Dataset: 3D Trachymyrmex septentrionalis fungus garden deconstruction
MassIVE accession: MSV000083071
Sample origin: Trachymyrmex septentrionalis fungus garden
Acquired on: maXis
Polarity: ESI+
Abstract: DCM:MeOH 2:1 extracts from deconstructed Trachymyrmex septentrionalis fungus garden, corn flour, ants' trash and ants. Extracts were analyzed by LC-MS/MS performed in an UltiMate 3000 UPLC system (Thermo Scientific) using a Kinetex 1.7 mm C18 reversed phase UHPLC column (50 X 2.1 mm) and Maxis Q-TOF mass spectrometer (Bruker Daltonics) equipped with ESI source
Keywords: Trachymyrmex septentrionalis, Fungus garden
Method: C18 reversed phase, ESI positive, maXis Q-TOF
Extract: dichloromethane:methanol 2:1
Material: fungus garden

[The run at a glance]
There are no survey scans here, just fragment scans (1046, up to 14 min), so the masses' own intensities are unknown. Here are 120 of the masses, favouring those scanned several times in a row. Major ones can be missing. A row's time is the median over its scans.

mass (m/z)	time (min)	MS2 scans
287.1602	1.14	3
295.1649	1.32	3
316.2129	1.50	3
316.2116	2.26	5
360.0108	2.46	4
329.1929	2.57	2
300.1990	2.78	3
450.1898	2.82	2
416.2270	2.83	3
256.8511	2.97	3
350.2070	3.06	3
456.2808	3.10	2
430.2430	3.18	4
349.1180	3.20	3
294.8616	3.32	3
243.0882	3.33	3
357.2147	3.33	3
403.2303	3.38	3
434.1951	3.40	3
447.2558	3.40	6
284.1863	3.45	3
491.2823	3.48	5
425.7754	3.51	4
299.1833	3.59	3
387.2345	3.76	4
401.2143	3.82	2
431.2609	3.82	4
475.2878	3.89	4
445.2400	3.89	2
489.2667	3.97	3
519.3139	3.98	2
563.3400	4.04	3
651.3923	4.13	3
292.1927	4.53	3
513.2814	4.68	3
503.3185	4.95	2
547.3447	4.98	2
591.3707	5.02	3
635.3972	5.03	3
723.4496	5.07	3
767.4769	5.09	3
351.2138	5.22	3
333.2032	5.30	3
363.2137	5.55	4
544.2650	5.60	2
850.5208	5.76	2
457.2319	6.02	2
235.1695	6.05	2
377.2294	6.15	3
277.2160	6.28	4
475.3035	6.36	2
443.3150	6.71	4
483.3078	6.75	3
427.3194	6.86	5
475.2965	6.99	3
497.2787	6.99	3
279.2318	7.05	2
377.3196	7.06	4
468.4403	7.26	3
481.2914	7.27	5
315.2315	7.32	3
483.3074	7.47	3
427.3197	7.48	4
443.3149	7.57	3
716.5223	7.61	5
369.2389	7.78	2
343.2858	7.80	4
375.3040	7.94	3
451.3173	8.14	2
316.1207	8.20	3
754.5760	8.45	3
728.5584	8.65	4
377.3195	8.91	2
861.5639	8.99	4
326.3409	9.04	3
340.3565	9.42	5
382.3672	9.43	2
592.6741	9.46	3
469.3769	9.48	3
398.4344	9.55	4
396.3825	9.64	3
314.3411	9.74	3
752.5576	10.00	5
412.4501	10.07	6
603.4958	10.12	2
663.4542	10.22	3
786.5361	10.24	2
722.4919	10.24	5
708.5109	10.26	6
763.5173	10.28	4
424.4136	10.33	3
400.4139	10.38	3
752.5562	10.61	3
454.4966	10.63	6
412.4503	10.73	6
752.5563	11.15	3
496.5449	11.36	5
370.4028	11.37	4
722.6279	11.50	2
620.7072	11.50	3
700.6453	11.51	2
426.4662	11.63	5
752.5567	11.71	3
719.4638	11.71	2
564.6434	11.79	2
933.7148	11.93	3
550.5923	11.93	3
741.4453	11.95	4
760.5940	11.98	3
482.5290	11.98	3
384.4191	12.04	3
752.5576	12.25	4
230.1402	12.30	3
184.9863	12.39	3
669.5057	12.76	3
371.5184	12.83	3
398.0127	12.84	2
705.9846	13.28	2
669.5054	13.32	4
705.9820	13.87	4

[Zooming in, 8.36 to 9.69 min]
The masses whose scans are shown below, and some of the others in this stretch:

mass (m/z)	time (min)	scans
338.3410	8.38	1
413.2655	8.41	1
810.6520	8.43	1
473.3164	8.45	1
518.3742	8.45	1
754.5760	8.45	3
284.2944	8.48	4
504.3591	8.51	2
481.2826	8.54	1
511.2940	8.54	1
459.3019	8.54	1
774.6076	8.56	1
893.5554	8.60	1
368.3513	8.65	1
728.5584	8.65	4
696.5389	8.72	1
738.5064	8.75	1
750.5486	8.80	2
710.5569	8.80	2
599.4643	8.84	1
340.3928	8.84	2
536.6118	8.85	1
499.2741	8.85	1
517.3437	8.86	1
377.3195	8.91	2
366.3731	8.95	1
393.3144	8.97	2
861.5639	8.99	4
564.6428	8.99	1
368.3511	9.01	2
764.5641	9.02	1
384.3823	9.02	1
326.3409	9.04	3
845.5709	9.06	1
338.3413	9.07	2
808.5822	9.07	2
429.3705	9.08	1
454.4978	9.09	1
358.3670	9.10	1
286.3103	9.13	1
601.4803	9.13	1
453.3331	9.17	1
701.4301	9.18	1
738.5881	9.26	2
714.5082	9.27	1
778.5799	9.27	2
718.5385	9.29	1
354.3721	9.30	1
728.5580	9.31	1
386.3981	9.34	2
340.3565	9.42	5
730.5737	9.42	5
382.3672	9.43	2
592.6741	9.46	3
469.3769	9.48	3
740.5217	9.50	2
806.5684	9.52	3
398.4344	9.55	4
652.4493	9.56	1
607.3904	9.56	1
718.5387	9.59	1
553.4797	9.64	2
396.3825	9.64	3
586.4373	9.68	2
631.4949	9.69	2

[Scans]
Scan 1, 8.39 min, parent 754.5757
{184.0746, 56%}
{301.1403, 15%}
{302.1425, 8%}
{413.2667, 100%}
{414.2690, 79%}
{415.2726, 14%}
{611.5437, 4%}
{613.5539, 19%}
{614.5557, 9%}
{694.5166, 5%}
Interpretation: Best ion formula, uncertain: C43H81NO7P+. Likely class: Glycerophospholipids.
Peaks: 694.5166 = C40H73NO6P+ (C3H8O lost); 613.5539 = C41H73O3+ (C2H8NO4P lost); 611.5437 = C41H71O3+; 413.2667 = C19H42O7P+; 301.1403 = C11H26O7P+; 184.0746 = C5H15NO4P+

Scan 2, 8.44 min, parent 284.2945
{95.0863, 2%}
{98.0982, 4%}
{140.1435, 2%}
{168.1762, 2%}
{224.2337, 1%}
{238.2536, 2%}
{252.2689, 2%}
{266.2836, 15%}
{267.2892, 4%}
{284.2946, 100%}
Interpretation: Likely formula C18H37NO ([M+H]+, ion C18H38NO+).
Peaks: 284.2946 = precursor; 266.2836 = C18H36N+ (H2O lost); 252.2689 = C17H34N+ (CH4O lost); 238.2536 = C16H32N+ (C2H6O lost); 168.1762 = C11H22N+ (C7H16O lost); 140.1435 = C9H18N+ (C9H20O lost); 95.0863 = C7H11+
Chance of each structure for C18H37NO [M+H]+: 0.32 N-octadecylidenehydroxylamine, CCCCCCCCCCCCCCCCCC=NO; 0.13 N-octadecan-2-ylidenehydroxylamine, CCCCCCCCCCCCCCCCC(C)=NO; 0.55 something else

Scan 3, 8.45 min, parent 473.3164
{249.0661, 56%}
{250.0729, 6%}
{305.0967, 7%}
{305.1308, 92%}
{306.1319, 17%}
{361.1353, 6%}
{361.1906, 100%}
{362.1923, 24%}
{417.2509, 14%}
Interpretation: Best ion formula, uncertain: C29H46O3P+. A better scan would help confirm this.

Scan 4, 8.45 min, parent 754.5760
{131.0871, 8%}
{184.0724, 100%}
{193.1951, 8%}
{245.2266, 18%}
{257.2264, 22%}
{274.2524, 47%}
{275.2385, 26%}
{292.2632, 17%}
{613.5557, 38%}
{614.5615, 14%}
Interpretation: The ion is best explained as C43H81NO7P+.
Peaks: 613.5557 = C41H73O3+ (C2H8NO4P lost); 292.2632 = C19H34NO+; 275.2385 = C19H31O+; 274.2524 = C19H32N+; 257.2264 = C19H29+; 245.2266 = C18H29+; 193.1951 = C14H25+; 131.0871 = C10H11+

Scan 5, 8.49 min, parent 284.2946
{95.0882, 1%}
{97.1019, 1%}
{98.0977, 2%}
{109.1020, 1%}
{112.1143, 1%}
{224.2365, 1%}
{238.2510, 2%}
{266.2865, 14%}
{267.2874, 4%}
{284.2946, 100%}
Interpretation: Likely formula C18H37NO ([M+H]+, ion C18H38NO+).
Peaks: 284.2946 = precursor; 266.2865 = C18H36N+ (H2O lost); 224.2365 = C15H30N+ (C3H8O lost); 109.1020 = C8H13+; 98.0977 = C6H12N+ (C12H26O lost); 97.1019 = C7H13+ (C11H25NO lost)
Chance of each structure for C18H37NO [M+H]+: 0.32 N-octadecylidenehydroxylamine, CCCCCCCCCCCCCCCCCC=NO; 0.13 N-octadecan-2-ylidenehydroxylamine, CCCCCCCCCCCCCCCCC(C)=NO; 0.55 something else

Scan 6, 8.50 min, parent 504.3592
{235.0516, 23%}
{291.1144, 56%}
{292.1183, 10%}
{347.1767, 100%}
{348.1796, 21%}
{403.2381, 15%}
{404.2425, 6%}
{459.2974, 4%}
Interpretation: Tentatively bis(2,4-ditert-butylphenyl) ethyl phosphite, CCOP(Oc1ccc(C(C)(C)C)cc1C(C)(C)C)Oc1ccc(C(C)(C)C)cc1C(C)(C)C (C30H47O3P, [M+NH4]+). A better scan would help confirm this.
Peaks: 347.1767 = C20H28O3P+ (C10H23N lost); 291.1144 = C16H20O3P+; 235.0516 = C12H12O3P+
Chance of each structure for C30H47O3P [M+NH4]+: 0.58 bis(2,4-ditert-butylphenyl) ethyl phosphite, CCOP(Oc1ccc(C(C)(C)C)cc1C(C)(C)C)Oc1ccc(C(C)(C)C)cc1C(C)(C)C; 0.42 something else

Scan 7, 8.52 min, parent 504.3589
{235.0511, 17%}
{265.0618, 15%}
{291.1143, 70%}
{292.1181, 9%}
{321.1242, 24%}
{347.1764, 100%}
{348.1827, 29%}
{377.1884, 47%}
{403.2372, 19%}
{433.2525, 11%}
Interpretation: Tentatively bis(2,4-ditert-butylphenyl) ethyl phosphite, CCOP(Oc1ccc(C(C)(C)C)cc1C(C)(C)C)Oc1ccc(C(C)(C)C)cc1C(C)(C)C (C30H47O3P, [M+NH4]+). A better scan would help confirm this.
Peaks: 347.1764 = C20H28O3P+ (C10H23N lost); 291.1143 = C16H20O3P+; 235.0511 = C12H12O3P+
Chance of each structure for C30H47O3P [M+NH4]+: 0.58 bis(2,4-ditert-butylphenyl) ethyl phosphite, CCOP(Oc1ccc(C(C)(C)C)cc1C(C)(C)C)Oc1ccc(C(C)(C)C)cc1C(C)(C)C; 0.42 something else

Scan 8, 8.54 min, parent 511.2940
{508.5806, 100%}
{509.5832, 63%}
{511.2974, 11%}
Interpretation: Ion formula C29H45NaO4P+; adduct and structure open. Another ion of the same compound would help confirm this. Some main peaks are unassigned, so the spectrum may be mixed.

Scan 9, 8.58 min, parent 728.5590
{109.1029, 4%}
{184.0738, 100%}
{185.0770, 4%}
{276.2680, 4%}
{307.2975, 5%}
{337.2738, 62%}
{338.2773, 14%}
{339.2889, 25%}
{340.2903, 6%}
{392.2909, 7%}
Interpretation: Ion formula C41H79NO7P+; adduct and structure open. Likely class: Glycerophospholipids.
Peaks: 339.2889 = C21H39O3+; 337.2738 = C21H37O3+; 276.2680 = C19H34N+; 184.0738 = C5H15NO4P+

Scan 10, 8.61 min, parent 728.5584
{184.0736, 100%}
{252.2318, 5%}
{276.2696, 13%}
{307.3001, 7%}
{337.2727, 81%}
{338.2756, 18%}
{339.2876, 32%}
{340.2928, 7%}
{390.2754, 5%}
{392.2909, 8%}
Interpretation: Ion formula C41H79NO7P+; adduct and structure open.
Peaks: 337.2727 = C21H37O3+; 307.3001 = C21H39O+; 276.2696 = C19H34N+; 252.2318 = C16H30NO+; 184.0736 = C5H15NO4P+

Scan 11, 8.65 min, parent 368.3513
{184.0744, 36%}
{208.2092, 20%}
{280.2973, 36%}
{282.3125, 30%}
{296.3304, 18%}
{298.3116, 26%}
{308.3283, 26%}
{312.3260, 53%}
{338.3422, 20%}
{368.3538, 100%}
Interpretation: Mass differences fit CH2O to 338.3422.

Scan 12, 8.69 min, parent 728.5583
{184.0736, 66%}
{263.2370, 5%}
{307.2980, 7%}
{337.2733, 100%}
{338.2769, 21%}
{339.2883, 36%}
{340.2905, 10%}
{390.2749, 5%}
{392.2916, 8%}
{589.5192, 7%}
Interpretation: Ion formula C41H79NO7P+; adduct and structure open.
Peaks: 589.5192 = C38H69O4+ (C3H10NO3P lost); 392.2916 = C20H43NO4P+; 339.2883 = C21H39O3+; 337.2733 = C21H37O3+; 263.2370 = C18H31O+; 184.0736 = C5H15NO4P+

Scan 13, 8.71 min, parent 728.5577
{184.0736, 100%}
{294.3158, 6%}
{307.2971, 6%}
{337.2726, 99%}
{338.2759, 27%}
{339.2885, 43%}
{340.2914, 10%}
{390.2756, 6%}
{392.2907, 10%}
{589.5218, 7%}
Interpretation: Ion formula C41H79NO7P+; adduct and structure open.
Peaks: 589.5218 = C38H69O4+ (C3H10NO3P lost); 390.2756 = C20H41NO4P+; 339.2885 = C21H39O3+; 337.2726 = C21H37O3+; 294.3158 = C20H40N+; 184.0736 = C5H15NO4P+

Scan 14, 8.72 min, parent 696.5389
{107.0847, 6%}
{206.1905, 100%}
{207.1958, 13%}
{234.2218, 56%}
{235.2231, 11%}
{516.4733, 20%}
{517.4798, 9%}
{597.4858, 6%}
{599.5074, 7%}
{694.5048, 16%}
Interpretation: Tentatively the lipid HexCer 34:3;O2 (C40H73NO8, [M+H]+).
Peaks: 599.5074 = C39H67O4+; 597.4858 = C39H65O4+; 517.4798 = C38H61+; 234.2218 = C16H28N+; 206.1905 = C14H24N+

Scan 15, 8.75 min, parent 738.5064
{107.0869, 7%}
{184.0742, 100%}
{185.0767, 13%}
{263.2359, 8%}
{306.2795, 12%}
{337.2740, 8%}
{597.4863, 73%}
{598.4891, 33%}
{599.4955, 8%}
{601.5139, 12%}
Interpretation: Ion formula C41H73NO8P+; adduct and structure open.
Peaks: 337.2740 = C21H37O3+; 306.2795 = C20H36NO+; 184.0742 = C5H15NO4P+; 107.0869 = C8H11+

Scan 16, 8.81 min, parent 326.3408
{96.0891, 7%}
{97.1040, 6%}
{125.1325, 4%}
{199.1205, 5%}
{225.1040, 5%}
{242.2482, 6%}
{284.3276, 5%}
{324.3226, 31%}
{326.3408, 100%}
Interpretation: Best ion formula, uncertain: C21H44NO+. A better scan would help confirm this.

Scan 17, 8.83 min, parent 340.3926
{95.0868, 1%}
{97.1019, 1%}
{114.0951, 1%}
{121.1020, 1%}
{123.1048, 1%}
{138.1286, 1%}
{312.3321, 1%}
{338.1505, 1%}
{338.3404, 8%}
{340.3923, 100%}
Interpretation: Fragments with one fitting formula: 138.1286 C9H16N+, 121.1020 C9H13+, 97.1019 C7H13+, 95.0868 C7H11+.

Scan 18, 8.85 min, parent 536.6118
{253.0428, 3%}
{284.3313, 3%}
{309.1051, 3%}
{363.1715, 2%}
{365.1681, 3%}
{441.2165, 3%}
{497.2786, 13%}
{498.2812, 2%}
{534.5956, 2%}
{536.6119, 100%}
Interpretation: Best ion formula, uncertain: C37H78N+. A better scan would help confirm this.

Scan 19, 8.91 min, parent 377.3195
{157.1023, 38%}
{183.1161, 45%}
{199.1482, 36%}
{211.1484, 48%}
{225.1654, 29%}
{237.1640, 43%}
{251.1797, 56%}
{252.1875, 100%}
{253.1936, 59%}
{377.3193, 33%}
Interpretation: Best ion formula, uncertain: C28H41+.
Peaks: 377.3193 = precursor; 252.1875 = C19H24+•; 251.1797 = C19H23+ (C9H18 lost); 237.1640 = C18H21+ (C10H20 lost); 225.1654 = C17H21+ (C11H20 lost); 211.1484 = C16H19+ (C12H22 lost); 199.1482 = C15H19+ (C13H22 lost); 157.1023 = C12H13+
Chance of each structure: 0.08 CC(C)C(C)C=CC(C)C1CC=C2C3=C(CCC21C)C1(C)CCC(O)CC1=CC3 as [M+H-H2O]+; 0.07 CC(C)C(C)C=CC(C)C1CCC2C3=CC=C4C=CCCC4(C)C3=CCC21C as [M+H]+; 0.85 something else

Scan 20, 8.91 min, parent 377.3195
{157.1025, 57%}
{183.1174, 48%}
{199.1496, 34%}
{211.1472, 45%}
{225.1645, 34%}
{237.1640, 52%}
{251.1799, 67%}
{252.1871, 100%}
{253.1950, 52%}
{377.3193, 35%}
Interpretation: Best ion formula, uncertain: C28H41+.
Peaks: 377.3193 = precursor; 253.1950 = C19H25+ (C9H16 lost); 252.1871 = C19H24+•; 251.1799 = C19H23+ (C9H18 lost); 237.1640 = C18H21+ (C10H20 lost); 225.1645 = C17H21+ (C11H20 lost); 199.1496 = C15H19+ (C13H22 lost); 183.1174 = C14H15+ (C14H26 lost); 157.1025 = C12H13+
Chance of each structure: 0.08 CC(C)C(C)C=CC(C)C1CC=C2C3=C(CCC21C)C1(C)CCC(O)CC1=CC3 as [M+H-H2O]+; 0.07 CC(C)C(C)C=CC(C)C1CCC2C3=CC=C4C=CCCC4(C)C3=CCC21C as [M+H]+; 0.85 something else

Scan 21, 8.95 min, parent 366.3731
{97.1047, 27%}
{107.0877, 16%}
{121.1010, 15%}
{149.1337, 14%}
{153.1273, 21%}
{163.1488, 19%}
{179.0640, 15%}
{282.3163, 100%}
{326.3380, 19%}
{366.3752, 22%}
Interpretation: Best ion formula, uncertain: C24H48NO+. A better scan would help confirm this.
Peaks: 366.3752 = precursor; 282.3163 = C19H40N+ (C5H8O lost); 163.1488 = C12H19+; 153.1273 = C10H17O+; 149.1337 = C11H17+; 121.1010 = C9H13+

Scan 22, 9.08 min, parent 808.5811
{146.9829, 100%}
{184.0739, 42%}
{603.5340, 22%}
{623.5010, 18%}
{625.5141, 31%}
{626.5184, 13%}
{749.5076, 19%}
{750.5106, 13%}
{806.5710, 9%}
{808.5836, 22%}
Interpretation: Best ion formula, uncertain: C46H83NO8P+.
Peaks: 808.5836 = precursor; 750.5106 = C42H73NO8P+ (C4H10 lost); 623.5010 = C34H72O7P+ (C12H11NO lost); 603.5340 = C39H71O4+; 184.0739 = C5H15NO4P+

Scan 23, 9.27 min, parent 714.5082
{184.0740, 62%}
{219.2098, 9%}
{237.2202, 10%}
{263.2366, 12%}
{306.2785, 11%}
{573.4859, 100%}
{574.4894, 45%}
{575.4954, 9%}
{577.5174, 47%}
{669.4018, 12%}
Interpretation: Ion formula C39H73NO8P+; adduct and structure open. Likely class: Glycerophospholipids.
Peaks: 577.5174 = C37H69O4+ (C2H4NO4P lost); 573.4859 = C37H65O4+ (C2H8NO4P lost); 306.2785 = C20H36NO+; 263.2366 = C18H31O+; 184.0740 = C5H15NO4P+

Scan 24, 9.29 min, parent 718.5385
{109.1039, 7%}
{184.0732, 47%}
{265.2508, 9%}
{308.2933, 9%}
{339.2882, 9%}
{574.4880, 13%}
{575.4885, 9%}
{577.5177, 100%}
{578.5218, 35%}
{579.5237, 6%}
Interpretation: Ion formula C39H77NO8P+; adduct and structure open.
Peaks: 577.5177 = C37H69O4+ (C2H8NO4P lost); 574.4880 = C36H64NO4+; 184.0732 = C5H15NO4P+

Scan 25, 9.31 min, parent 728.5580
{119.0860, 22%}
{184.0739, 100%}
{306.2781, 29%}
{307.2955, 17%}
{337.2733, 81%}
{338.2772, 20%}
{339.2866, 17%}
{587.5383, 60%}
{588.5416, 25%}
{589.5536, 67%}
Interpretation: Ion formula C41H79NO7P+; adduct and structure open. Likely class: Glycerophospholipids.
Peaks: 589.5536 = C39H73O3+ (C2H6NO4P lost); 587.5383 = C39H71O3+ (C2H8NO4P lost); 337.2733 = C21H37O3+; 306.2781 = C20H36NO+; 184.0739 = C5H15NO4P+; 119.0860 = C9H11+

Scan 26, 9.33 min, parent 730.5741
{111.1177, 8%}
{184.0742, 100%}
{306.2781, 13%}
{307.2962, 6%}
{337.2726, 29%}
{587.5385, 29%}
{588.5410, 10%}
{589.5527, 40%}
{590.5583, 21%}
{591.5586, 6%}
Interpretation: Ion formula C41H81NO7P+; adduct and structure open.
Peaks: 587.5385 = C39H71O3+; 184.0742 = C5H15NO4P+; 111.1177 = C8H15+

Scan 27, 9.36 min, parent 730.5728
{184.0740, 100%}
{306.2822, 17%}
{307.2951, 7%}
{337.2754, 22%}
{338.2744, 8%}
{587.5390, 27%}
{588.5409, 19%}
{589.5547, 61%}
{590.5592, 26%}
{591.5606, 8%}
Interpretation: Ion formula C41H81NO7P+; adduct and structure open. Likely class: Glycerophospholipids.
Peaks: 589.5547 = C39H73O3+ (C2H8NO4P lost); 587.5390 = C39H71O3+; 337.2754 = C21H37O3+; 306.2822 = C20H36NO+; 184.0740 = C5H15NO4P+

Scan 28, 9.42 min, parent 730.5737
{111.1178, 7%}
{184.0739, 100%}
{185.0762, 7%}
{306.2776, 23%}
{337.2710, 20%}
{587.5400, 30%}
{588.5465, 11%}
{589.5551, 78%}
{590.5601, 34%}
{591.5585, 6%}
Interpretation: Ion formula C41H81NO7P+; adduct and structure open.
Peaks: 589.5551 = C39H73O3+ (C2H8NO4P lost); 588.5465 = C35H75NO3P+ (C6H6O4 lost); 587.5400 = C39H71O3+; 184.0739 = C5H15NO4P+; 111.1178 = C8H15+

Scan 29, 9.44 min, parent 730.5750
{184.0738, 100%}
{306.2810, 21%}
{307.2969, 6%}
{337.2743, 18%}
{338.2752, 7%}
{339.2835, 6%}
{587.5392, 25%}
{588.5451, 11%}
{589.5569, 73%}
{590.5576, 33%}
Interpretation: Ion formula C41H81NO7P+; adduct and structure open. Likely class: Glycerophospholipids.
Peaks: 589.5569 = C39H73O3+ (C2H8NO4P lost); 587.5392 = C39H71O3+; 337.2743 = C21H37O3+; 306.2810 = C20H36NO+; 184.0738 = C5H15NO4P+

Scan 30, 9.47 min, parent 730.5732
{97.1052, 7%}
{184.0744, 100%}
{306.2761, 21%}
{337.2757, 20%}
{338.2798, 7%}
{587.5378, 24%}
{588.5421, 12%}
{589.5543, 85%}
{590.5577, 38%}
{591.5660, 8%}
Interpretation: Ion formula C41H81NO7P+; adduct and structure open. Likely class: Glycerophospholipids.
Peaks: 589.5543 = C39H73O3+ (C2H8NO4P lost); 587.5378 = C39H71O3+; 337.2757 = C21H37O3+; 184.0744 = C5H15NO4P+

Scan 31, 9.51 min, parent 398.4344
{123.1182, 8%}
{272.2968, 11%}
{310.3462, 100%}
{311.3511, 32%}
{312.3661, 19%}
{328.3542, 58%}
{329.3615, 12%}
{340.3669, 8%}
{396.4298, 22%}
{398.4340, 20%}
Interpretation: Best ion formula, uncertain: C26H56NO+.

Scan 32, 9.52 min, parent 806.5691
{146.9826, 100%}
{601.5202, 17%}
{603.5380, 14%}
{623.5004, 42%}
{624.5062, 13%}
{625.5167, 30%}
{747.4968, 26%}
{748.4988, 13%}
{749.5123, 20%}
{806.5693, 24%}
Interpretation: Best ion formula, uncertain: C44H82NNaO8P+.
Peaks: 806.5693 = precursor; 749.5123 = C41H75NaO8P+ (C3H7N lost); 747.4968 = C41H73NaO8P+ (C3H9N lost); 146.9826 = C2H5NaO4P+

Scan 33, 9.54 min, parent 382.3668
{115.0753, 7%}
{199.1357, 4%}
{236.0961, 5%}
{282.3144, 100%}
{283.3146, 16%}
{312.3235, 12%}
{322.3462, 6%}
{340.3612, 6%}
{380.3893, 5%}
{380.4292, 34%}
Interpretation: Best ion formula, uncertain: C24H48NO2+.

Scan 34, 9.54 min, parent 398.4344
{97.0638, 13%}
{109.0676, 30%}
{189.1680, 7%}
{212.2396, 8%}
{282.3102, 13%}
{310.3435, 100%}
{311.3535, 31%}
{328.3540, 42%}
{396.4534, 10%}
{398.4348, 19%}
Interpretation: Best ion formula, uncertain: C26H56NO+. A better scan would help confirm this. Some main peaks are unassigned, so the spectrum may be mixed.

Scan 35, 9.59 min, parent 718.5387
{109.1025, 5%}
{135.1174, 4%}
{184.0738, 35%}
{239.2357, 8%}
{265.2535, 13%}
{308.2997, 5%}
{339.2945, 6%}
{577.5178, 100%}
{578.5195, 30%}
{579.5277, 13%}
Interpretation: Ion formula C39H77NO8P+; adduct and structure open.
Peaks: 577.5178 = C37H69O4+ (C2H8NO4P lost); 265.2535 = C18H33O+; 184.0738 = C5H15NO4P+; 135.1174 = C10H15+; 109.1025 = C8H13+

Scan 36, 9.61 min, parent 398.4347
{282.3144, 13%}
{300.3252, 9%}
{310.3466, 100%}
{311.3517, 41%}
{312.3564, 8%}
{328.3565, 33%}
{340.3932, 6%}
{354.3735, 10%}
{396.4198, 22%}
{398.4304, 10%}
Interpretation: Ion formula C26H56NO+; adduct and structure open. A better scan would help confirm this.
Peaks: 354.3735 = C23H48NO+ (C3H8 lost); 340.3932 = C23H50N+ (C3H6O lost); 328.3565 = C21H46NO+ (C5H10 lost); 310.3466 = C21H44N+ (C5H12O lost); 300.3252 = C19H42NO+ (C7H14 lost)

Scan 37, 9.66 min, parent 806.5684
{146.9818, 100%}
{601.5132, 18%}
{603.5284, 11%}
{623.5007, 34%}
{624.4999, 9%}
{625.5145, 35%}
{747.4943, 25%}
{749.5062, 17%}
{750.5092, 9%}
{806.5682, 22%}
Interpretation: Best ion formula, uncertain: C44H82NNaO8P+.
Peaks: 806.5682 = precursor; 750.5092 = C40H74NNaO8P+ (C4H8 lost); 747.4943 = C41H73NaO8P+ (C3H9N lost); 146.9818 = C2H5NaO4P+

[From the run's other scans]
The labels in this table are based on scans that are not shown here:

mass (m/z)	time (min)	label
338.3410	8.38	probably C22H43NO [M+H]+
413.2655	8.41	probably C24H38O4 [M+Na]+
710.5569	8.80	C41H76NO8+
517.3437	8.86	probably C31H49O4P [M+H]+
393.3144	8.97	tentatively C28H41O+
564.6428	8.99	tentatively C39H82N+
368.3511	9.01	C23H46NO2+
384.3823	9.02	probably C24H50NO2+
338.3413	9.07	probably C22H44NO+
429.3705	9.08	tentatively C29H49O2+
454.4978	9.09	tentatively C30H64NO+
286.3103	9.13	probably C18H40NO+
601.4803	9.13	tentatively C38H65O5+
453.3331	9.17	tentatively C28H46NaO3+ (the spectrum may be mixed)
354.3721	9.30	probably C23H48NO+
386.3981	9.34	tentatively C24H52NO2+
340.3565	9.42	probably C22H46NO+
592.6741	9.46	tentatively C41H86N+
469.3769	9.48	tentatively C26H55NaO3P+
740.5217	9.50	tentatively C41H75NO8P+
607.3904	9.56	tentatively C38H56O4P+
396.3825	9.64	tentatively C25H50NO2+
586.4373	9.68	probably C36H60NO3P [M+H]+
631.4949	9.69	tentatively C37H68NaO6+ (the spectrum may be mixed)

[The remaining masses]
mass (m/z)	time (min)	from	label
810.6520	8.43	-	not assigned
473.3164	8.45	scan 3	tentatively C29H46O3P+
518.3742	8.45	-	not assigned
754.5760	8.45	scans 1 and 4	tentatively C43H81NO7P+
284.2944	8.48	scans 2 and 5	probably C18H37NO [M+H]+
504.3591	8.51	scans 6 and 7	tentatively bis(2,4-ditert-butylphenyl) ethyl phosphite, C30H47O3P [M+NH4]+, usually a lab contaminant
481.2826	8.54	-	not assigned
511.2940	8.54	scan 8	probably C29H45NaO4P+ (the spectrum may be mixed)
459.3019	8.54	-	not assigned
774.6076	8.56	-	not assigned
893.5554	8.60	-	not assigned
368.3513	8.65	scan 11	not assigned
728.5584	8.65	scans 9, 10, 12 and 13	C41H79NO7P+
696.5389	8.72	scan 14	tentatively HexCer 34:3;O2, C40H73NO8 [M+H]+
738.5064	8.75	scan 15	C41H73NO8P+
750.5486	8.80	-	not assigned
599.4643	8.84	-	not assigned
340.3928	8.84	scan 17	not assigned
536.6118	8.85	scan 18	tentatively C37H78N+
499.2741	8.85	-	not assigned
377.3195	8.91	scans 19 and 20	tentatively C28H41+
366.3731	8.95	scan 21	tentatively C24H48NO+
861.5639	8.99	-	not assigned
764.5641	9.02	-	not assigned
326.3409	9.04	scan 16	tentatively C21H44NO+
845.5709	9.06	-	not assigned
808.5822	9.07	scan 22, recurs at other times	tentatively C46H83NO8P+ (perhaps background, or a peak's tail)
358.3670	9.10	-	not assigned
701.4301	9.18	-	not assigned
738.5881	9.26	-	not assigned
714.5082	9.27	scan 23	C39H73NO8P+
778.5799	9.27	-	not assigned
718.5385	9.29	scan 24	C39H77NO8P+
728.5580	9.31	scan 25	C41H79NO7P+
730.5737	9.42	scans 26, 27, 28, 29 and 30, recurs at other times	C41H81NO7P+ (perhaps background, or a peak's tail)
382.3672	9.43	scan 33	tentatively C24H48NO2+
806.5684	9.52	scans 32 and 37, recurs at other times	tentatively C44H82NNaO8P+ (perhaps background, or a peak's tail)
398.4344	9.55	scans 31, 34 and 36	tentatively C26H56NO+
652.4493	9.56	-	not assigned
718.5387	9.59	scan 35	C39H77NO8P+
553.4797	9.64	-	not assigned